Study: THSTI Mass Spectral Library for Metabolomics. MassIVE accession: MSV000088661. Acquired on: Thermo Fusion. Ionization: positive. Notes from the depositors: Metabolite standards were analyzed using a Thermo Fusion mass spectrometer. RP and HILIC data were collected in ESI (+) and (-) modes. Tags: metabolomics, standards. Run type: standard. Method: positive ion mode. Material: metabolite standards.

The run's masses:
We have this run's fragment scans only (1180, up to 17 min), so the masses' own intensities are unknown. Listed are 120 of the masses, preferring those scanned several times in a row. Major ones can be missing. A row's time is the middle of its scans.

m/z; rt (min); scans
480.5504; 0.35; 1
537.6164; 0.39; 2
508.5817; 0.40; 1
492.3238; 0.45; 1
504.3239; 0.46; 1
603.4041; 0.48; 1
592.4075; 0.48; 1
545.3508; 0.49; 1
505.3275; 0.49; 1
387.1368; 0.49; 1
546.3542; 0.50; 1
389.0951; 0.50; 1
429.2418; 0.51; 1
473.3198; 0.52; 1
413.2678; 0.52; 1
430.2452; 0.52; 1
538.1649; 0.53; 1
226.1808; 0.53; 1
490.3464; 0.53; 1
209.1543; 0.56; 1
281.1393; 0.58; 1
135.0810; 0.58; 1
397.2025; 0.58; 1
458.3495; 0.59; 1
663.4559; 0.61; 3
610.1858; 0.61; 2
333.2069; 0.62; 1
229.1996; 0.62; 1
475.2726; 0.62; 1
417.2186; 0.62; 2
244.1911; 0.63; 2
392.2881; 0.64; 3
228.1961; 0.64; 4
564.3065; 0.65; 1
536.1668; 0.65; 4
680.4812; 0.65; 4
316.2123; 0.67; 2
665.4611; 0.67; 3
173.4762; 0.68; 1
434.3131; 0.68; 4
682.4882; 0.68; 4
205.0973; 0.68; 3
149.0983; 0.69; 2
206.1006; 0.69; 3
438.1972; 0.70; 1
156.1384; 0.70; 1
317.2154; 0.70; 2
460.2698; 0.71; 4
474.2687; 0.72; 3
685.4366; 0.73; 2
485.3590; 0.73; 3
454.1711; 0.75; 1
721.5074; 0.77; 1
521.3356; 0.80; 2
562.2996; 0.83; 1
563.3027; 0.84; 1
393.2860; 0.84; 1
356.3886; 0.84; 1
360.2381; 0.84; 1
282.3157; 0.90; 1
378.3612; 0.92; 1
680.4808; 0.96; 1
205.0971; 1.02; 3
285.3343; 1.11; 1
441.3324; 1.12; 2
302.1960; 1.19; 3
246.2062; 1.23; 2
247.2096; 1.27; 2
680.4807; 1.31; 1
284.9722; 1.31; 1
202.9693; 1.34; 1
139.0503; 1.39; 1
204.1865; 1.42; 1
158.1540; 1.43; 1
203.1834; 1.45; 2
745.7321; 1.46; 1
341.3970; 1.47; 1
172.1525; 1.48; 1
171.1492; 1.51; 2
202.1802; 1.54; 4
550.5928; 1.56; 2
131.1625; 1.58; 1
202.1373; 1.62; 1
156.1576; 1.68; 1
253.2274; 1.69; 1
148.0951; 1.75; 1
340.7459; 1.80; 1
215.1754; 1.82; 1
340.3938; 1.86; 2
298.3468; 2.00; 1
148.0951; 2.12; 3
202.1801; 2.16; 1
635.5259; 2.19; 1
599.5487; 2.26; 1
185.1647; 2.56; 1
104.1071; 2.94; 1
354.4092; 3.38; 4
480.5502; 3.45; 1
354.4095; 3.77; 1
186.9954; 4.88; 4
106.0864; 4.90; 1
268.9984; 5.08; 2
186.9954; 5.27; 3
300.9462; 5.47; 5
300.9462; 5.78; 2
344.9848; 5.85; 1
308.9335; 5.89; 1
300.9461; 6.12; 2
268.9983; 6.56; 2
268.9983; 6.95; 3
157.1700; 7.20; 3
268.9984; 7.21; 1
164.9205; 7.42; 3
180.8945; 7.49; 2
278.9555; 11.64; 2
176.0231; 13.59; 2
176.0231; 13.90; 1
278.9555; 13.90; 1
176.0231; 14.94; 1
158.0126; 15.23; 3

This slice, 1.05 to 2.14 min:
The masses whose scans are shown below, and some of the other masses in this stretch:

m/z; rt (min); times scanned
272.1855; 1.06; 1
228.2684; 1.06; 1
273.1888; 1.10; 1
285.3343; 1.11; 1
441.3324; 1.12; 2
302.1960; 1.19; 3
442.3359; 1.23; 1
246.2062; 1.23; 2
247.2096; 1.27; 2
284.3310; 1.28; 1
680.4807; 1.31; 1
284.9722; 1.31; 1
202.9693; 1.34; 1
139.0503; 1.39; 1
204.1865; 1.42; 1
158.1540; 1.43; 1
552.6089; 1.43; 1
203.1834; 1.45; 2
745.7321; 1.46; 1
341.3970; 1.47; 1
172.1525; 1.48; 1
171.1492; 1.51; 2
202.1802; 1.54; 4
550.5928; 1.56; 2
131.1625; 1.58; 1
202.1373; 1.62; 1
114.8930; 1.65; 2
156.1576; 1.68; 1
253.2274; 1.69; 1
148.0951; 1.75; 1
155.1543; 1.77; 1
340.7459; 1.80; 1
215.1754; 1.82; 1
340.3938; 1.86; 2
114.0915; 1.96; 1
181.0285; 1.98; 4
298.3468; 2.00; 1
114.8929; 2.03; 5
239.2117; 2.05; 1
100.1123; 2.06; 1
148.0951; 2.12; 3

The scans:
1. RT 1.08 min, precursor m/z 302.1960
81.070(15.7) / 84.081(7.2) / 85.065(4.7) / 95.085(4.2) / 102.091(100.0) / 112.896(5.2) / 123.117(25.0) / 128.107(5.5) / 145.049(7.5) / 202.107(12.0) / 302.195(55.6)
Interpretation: [M+H]+ of C15H27NO5; a weak lead is CC1(C)CC(OC(=O)CCC(=O)O)CC(C)(C)N1CCO or something close to it. Estimated probability 0.50.
Peak formulas, by exact mass: 302.195: precursor | 202.107: C9H16NO4+ | 145.049: C6H9O4+ | 128.107: C7H14NO+ | 123.117: C9H15+ | 102.091: C5H12NO+ | 95.085: C7H11+ | 85.065: C5H9O+ | 84.081: C5H10N+ | 81.070: C6H9+

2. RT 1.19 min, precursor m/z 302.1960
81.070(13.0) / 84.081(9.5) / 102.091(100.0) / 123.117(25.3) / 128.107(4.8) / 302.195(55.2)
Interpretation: Tentatively CC1(C)CC(OC(=O)CCC(=O)O)CC(C)(C)N1CCO (C15H27NO5, [M+H]+). Estimated probability 0.65.
Possible structures for C15H27NO5 [M+H]+ (probability): CC1(C)CC(OC(=O)CCC(=O)O)CC(C)(C)N1CCO 65% | CC1(C)CC(O)CC(C)(C)N1CCOC(=O)CCC(=O)O 5% | CCON1C(C)(C)CC(OC(=O)CCC(=O)O)CC1(C)C 4% | CC(O)N1C(C)(C)CC(OC(=O)CCC(=O)O)CC1(C)C 3% | none of these 23%
Peak formulas, by exact mass: 302.195: precursor | 128.107: C7H14NO+ | 123.117: C9H15+ | 102.091: C5H12NO+ | 84.081: C5H10N+ | 81.070: C6H9+

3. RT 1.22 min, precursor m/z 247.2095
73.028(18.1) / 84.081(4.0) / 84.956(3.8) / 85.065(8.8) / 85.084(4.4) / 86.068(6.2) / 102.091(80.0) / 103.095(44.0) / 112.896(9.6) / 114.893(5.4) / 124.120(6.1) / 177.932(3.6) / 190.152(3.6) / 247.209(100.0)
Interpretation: C13H28NO3+; most likely C13H27NO3 as [M+H]+. No structure assigned. What was isolated is the M+1 isotope of that ion. Estimated probability 0.72.

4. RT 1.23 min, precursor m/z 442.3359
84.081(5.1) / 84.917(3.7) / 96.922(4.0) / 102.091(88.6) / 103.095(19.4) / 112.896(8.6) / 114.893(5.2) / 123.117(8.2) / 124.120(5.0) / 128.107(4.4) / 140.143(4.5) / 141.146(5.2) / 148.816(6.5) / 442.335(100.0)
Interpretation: Candidate ion formulas, none certain: C25H48NO3S+, score 0.15. By mass alone: 128.107 C7H14NO+, 123.117 C9H15+, 102.091 C5H12NO+, 84.081 C5H10N+.

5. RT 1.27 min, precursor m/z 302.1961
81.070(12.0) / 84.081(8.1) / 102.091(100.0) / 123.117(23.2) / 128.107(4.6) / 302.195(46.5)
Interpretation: Tentatively CC1(C)CC(OC(=O)CCC(=O)O)CC(C)(C)N1CCO (C15H27NO5, [M+H]+). Estimated probability 0.65.
Possible structures for C15H27NO5 [M+H]+ (probability): CC1(C)CC(OC(=O)CCC(=O)O)CC(C)(C)N1CCO 65% | CC1(C)CC(O)CC(C)(C)N1CCOC(=O)CCC(=O)O 5% | CCON1C(C)(C)CC(OC(=O)CCC(=O)O)CC1(C)C 4% | CC(O)N1C(C)(C)CC(OC(=O)CCC(=O)O)CC1(C)C 3% | none of these 23%
Peak formulas, by exact mass: 302.195: precursor | 128.107: C7H14NO+ | 123.117: C9H15+ | 102.091: C5H12NO+ | 84.081: C5H10N+ | 81.070: C6H9+

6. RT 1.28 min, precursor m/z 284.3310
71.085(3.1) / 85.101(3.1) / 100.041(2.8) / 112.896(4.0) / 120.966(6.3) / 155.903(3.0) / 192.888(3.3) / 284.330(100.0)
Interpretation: Composition C19H42N+; not identified further. A better scan would help confirm this.

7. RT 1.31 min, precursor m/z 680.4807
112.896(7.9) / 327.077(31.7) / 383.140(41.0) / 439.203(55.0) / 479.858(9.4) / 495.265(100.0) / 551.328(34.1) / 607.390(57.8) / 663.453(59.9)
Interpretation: [M+NH4]+ of C42H63O4P, probably Tris(2,4-di-tert-butylphenyl)phosphate, CC(C)(C)c1ccc(OP(=O)(Oc2ccc(C(C)(C)C)cc2C(C)(C)C)Oc2ccc(C(C)(C)C)cc2C(C)(C)C)c(C(C)(C)C)c1. Estimated probability 0.83. Class: Organic phosphoric acids and derivatives.
Possible structures for C42H63O4P [M+NH4]+ (probability): Tris(2,4-di-tert-butylphenyl)phosphate, CC(C)(C)c1ccc(OP(=O)(Oc2ccc(C(C)(C)C)cc2C(C)(C)C)Oc2ccc(C(C)(C)C)cc2C(C)(C)C)c(C(C)(C)C)c1 83% | none of these 17%
Peak formulas, by exact mass: 663.453: C42H64O4P+ | 607.390: C38H56O4P+ | 551.328: C34H48O4P+ | 495.265: C30H40O4P+ | 439.203: C26H32O4P+ | 383.140: C22H24O4P+ | 327.077: C18H16O4P+

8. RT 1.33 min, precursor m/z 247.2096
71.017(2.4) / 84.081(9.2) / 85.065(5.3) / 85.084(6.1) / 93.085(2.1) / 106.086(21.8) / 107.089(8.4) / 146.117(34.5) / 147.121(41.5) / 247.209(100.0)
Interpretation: C13H28NO3+; most likely C13H27NO3 as [M+H]+. No structure assigned. What was isolated is the M+1 isotope of that ion. Estimated probability 0.75.

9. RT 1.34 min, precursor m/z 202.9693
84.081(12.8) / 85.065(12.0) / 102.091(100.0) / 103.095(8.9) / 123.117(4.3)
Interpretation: No confident match or formula.

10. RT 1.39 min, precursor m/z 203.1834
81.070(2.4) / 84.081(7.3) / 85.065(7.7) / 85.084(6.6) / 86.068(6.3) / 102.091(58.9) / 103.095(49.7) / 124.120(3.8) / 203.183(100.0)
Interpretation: Composition C11H24NO2+; not identified further. Estimated probability 0.98. Class: Piperidines. What was isolated is the M+1 isotope of that ion.

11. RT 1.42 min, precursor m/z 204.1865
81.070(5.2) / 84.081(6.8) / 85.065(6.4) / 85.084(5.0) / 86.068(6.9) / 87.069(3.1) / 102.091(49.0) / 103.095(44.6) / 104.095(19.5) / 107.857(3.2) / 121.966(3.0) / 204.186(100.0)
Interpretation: Tentative composition C11H24NO2+. What was isolated is the M+2 isotope of that ion.

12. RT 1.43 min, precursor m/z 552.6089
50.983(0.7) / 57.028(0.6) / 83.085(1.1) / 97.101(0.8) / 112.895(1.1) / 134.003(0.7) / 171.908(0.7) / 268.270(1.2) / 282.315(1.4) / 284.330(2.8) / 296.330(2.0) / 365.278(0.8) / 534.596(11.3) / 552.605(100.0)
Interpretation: C37H78NO+; most likely C37H77NO as [M+H]+. No structure assigned. Estimated probability 0.88.
Possible structures for C37H77NO [M+H]+ (probability): CCCCCCCCCCCCCCCCCCN(C)CC(O)CCCCCCCCCCCCCCCC (in silico) 6% | CCCCCCCCCCCCCCCCCCCNCC(O)CCCCCCCCCCCCCCCC (in silico) 4% | none of these 90%
Peak formulas, by exact mass: 552.605: precursor | 534.596: C37H76N+ | 282.315: C19H40N+ | 97.101: C7H13+ | 83.085: C6H11+

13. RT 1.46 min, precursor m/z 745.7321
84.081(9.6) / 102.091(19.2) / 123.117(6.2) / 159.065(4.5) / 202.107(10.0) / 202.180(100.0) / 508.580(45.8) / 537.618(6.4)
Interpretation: By mass alone: 123.117 C9H15+, 102.091 C5H12NO+, 84.081 C5H10N+.

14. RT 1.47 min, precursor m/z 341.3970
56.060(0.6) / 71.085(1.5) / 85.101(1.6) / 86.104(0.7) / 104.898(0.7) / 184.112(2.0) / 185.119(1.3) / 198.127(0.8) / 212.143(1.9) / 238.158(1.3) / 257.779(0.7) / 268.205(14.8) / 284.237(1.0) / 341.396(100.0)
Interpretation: By mass alone: 85.101 C6H13+, 71.085 C5H11+.

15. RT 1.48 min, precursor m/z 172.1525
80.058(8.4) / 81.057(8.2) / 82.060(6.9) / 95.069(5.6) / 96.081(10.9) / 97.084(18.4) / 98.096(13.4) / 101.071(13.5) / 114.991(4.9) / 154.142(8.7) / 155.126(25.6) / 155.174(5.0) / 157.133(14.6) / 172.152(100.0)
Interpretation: Composition C9H19N2O+; not identified further. What was isolated is the M+1 isotope of that ion.

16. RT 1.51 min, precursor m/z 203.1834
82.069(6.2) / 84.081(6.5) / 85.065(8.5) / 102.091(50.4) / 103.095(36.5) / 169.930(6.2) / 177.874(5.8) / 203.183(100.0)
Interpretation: Tentatively 4-Hydroxy-1-(2-hydroxyethyl)-2,2,6,6-tetramethylpiperidine, CC1(C)CC(O)CC(C)(C)N1CCO (C11H23NO2, [M+H]+). What was isolated is the M+1 isotope of that ion. Estimated probability 0.61.

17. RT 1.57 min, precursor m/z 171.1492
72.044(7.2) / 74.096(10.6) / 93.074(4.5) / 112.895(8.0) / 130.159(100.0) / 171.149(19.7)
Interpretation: Tentative composition C9H19N2O+. A better scan would help confirm this. Some main peaks are unassigned, so the spectrum may be mixed.

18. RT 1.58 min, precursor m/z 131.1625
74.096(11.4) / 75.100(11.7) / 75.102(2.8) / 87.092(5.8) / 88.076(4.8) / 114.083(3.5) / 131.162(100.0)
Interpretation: Losses from the precursor: C4H8 to 75.100.

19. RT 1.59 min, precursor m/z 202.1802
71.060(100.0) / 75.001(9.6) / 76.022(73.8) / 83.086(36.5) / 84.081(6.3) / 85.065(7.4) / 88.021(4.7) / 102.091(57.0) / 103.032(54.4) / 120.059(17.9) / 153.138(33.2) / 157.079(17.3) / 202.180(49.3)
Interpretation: C11H24NO2+; most likely C11H23NO2 as [M+H]+. No structure assigned. Some main peaks are unassigned, so the spectrum may be mixed.

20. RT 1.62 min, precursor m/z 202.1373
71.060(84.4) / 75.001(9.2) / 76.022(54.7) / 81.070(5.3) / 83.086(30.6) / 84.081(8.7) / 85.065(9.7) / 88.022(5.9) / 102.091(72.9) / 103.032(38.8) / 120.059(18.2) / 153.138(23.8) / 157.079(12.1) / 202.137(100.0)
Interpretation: Tentative composition C9H20N3S+. Estimated probability 0.64.
Peak formulas, by exact mass: 202.137: precursor | 157.079: C7H13N2S+ | 153.138: C9H17N2+ | 120.059: C3H10N3S+ | 103.032: C3H7N2S+ | 88.022: C3H6NS+ | 84.081: C5H10N+ | 83.086: C6H11+ | 81.070: C6H9+ | 76.022: C2H6NS+ | 71.060: C3H7N2+

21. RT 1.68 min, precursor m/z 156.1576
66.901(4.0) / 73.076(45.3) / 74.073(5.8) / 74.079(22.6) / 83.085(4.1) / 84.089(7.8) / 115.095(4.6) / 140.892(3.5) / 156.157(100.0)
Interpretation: Composition C9H19N2+; not identified further. What was isolated is the M+1 isotope of that ion. Estimated probability 0.97.

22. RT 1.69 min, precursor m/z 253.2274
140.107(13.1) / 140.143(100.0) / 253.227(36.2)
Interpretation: C15H29N2O+; most likely C15H28N2O as [M+H]+. No structure assigned. Estimated probability 0.81.
Possible structures for C15H28N2O [M+H]+ (probability): CC1CN(C2CC(C)(C)NC(C)(C)C2)CCC1=O 28% | none of these 72%
Peak formulas, by exact mass: 253.227: precursor | 140.143: C9H18N+ | 140.107: C8H14NO+

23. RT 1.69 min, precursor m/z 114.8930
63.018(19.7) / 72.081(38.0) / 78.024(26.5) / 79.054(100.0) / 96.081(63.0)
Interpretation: Unassigned.

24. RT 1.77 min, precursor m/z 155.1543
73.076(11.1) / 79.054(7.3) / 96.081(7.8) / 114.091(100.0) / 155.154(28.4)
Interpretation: Composition C9H19N2+; not identified further. A better scan would help confirm this. Some main peaks are unassigned, so the spectrum may be mixed.

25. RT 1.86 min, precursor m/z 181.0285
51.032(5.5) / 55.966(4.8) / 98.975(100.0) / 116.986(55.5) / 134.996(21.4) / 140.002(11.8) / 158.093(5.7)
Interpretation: Reads as inorganic or metal-containing ion. Estimated probability 0.80.

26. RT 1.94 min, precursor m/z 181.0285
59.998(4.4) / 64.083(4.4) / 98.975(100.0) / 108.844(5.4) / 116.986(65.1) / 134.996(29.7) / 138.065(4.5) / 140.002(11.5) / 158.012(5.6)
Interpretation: Likely calcium adduct ion: CaC6H9N2O2+. Estimated probability 0.89.

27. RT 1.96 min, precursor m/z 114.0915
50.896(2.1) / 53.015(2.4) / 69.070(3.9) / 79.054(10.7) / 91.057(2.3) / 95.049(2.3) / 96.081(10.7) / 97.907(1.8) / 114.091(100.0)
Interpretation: [M+H]+ of C6H11NO; a weak lead is Caprolactam, OC1=NCCCCC1 or something close to it. Estimated probability 0.54.
Possible structures for C6H11NO [M+H]+ (probability): Caprolactam, OC1=NCCCCC1 30% | 2-iminocyclohexan-1-ol, N=C1CCCCC1O 6% | 4-aminocyclohex-3-en-1-ol, NC1=CCC(O)CC1 5% | Cyclohexanone oxime, ON=C1CCCCC1 5% | none of these 54%
Peak formulas, by exact mass: 114.091: precursor | 96.081: C6H10N+ | 79.054: C6H7+ | 69.070: C5H9+

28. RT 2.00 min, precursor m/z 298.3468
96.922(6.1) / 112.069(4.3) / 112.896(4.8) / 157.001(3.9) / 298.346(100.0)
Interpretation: Composition C20H44N+; not identified further.

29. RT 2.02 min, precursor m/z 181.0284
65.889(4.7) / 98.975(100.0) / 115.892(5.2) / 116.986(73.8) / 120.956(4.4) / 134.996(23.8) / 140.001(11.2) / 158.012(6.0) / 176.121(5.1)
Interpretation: Likely calcium adduct ion: CaC6H9N2O2+. Estimated probability 0.89.

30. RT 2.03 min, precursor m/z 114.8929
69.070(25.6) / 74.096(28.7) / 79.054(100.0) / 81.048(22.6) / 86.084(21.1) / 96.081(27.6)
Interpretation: Not annotated.

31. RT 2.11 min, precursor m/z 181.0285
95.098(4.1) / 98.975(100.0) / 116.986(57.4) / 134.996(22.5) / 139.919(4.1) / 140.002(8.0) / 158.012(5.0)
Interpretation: Likely calcium adduct ion: CaC6H9N2O2+. Estimated probability 0.89.

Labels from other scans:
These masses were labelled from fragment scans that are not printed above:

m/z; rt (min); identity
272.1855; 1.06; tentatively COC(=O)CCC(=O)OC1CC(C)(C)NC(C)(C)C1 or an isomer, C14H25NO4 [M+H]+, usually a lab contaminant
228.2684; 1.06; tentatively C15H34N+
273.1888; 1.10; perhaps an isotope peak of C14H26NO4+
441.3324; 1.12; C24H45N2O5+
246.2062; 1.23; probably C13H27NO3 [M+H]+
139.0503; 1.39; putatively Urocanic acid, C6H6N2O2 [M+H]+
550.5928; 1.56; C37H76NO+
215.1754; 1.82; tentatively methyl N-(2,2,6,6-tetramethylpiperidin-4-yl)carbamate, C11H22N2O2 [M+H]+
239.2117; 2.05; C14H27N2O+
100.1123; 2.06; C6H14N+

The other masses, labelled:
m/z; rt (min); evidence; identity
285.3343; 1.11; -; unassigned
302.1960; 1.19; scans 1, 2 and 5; tentatively CC1(C)CC(OC(=O)CCC(=O)O)CC(C)(C)N1CCO or an isomer, C15H27NO5 [M+H]+, usually a lab contaminant
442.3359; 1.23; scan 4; unassigned
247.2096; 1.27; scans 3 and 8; perhaps an isotope peak of C13H28NO3+
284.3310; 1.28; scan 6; probably C19H42N+
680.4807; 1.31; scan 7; likely Tris(2,4-di-tert-butylphenyl)phosphate, C42H63O4P [M+NH4]+, usually a lab contaminant
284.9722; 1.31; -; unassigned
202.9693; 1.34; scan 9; unassigned
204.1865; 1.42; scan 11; perhaps an isotope peak of C11H24NO2+
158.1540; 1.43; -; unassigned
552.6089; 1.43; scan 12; probably C37H77NO [M+H]+
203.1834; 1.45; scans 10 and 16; perhaps an isotope peak of C11H24NO2+
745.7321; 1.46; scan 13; unassigned
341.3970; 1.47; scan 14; unassigned
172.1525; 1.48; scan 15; perhaps an isotope peak of C9H19N2O+
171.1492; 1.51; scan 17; tentatively C9H19N2O+ (the spectrum may be mixed)
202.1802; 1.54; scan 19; probably C11H23NO2 [M+H]+ (the spectrum may be mixed)
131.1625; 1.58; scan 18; unassigned
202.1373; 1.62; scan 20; tentatively C9H20N3S+
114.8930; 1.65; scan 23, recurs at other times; unassigned (perhaps background, or a peak's tail)
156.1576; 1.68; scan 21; perhaps an isotope peak of C9H19N2+
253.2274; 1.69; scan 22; probably C15H28N2O [M+H]+
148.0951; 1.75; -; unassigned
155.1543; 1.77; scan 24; probably C9H19N2+ (the spectrum may be mixed)
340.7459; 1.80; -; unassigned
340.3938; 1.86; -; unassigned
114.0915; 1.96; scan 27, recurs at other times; tentatively Caprolactam or an isomer, C6H11NO [M+H]+, usually a lab contaminant (perhaps background, or a peak's tail)
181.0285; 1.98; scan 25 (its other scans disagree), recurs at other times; probably an inorganic or metal-containing ion (perhaps background, or a peak's tail)
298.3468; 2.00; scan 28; probably C20H44N+
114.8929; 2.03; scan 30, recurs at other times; unassigned (perhaps background, or a peak's tail)
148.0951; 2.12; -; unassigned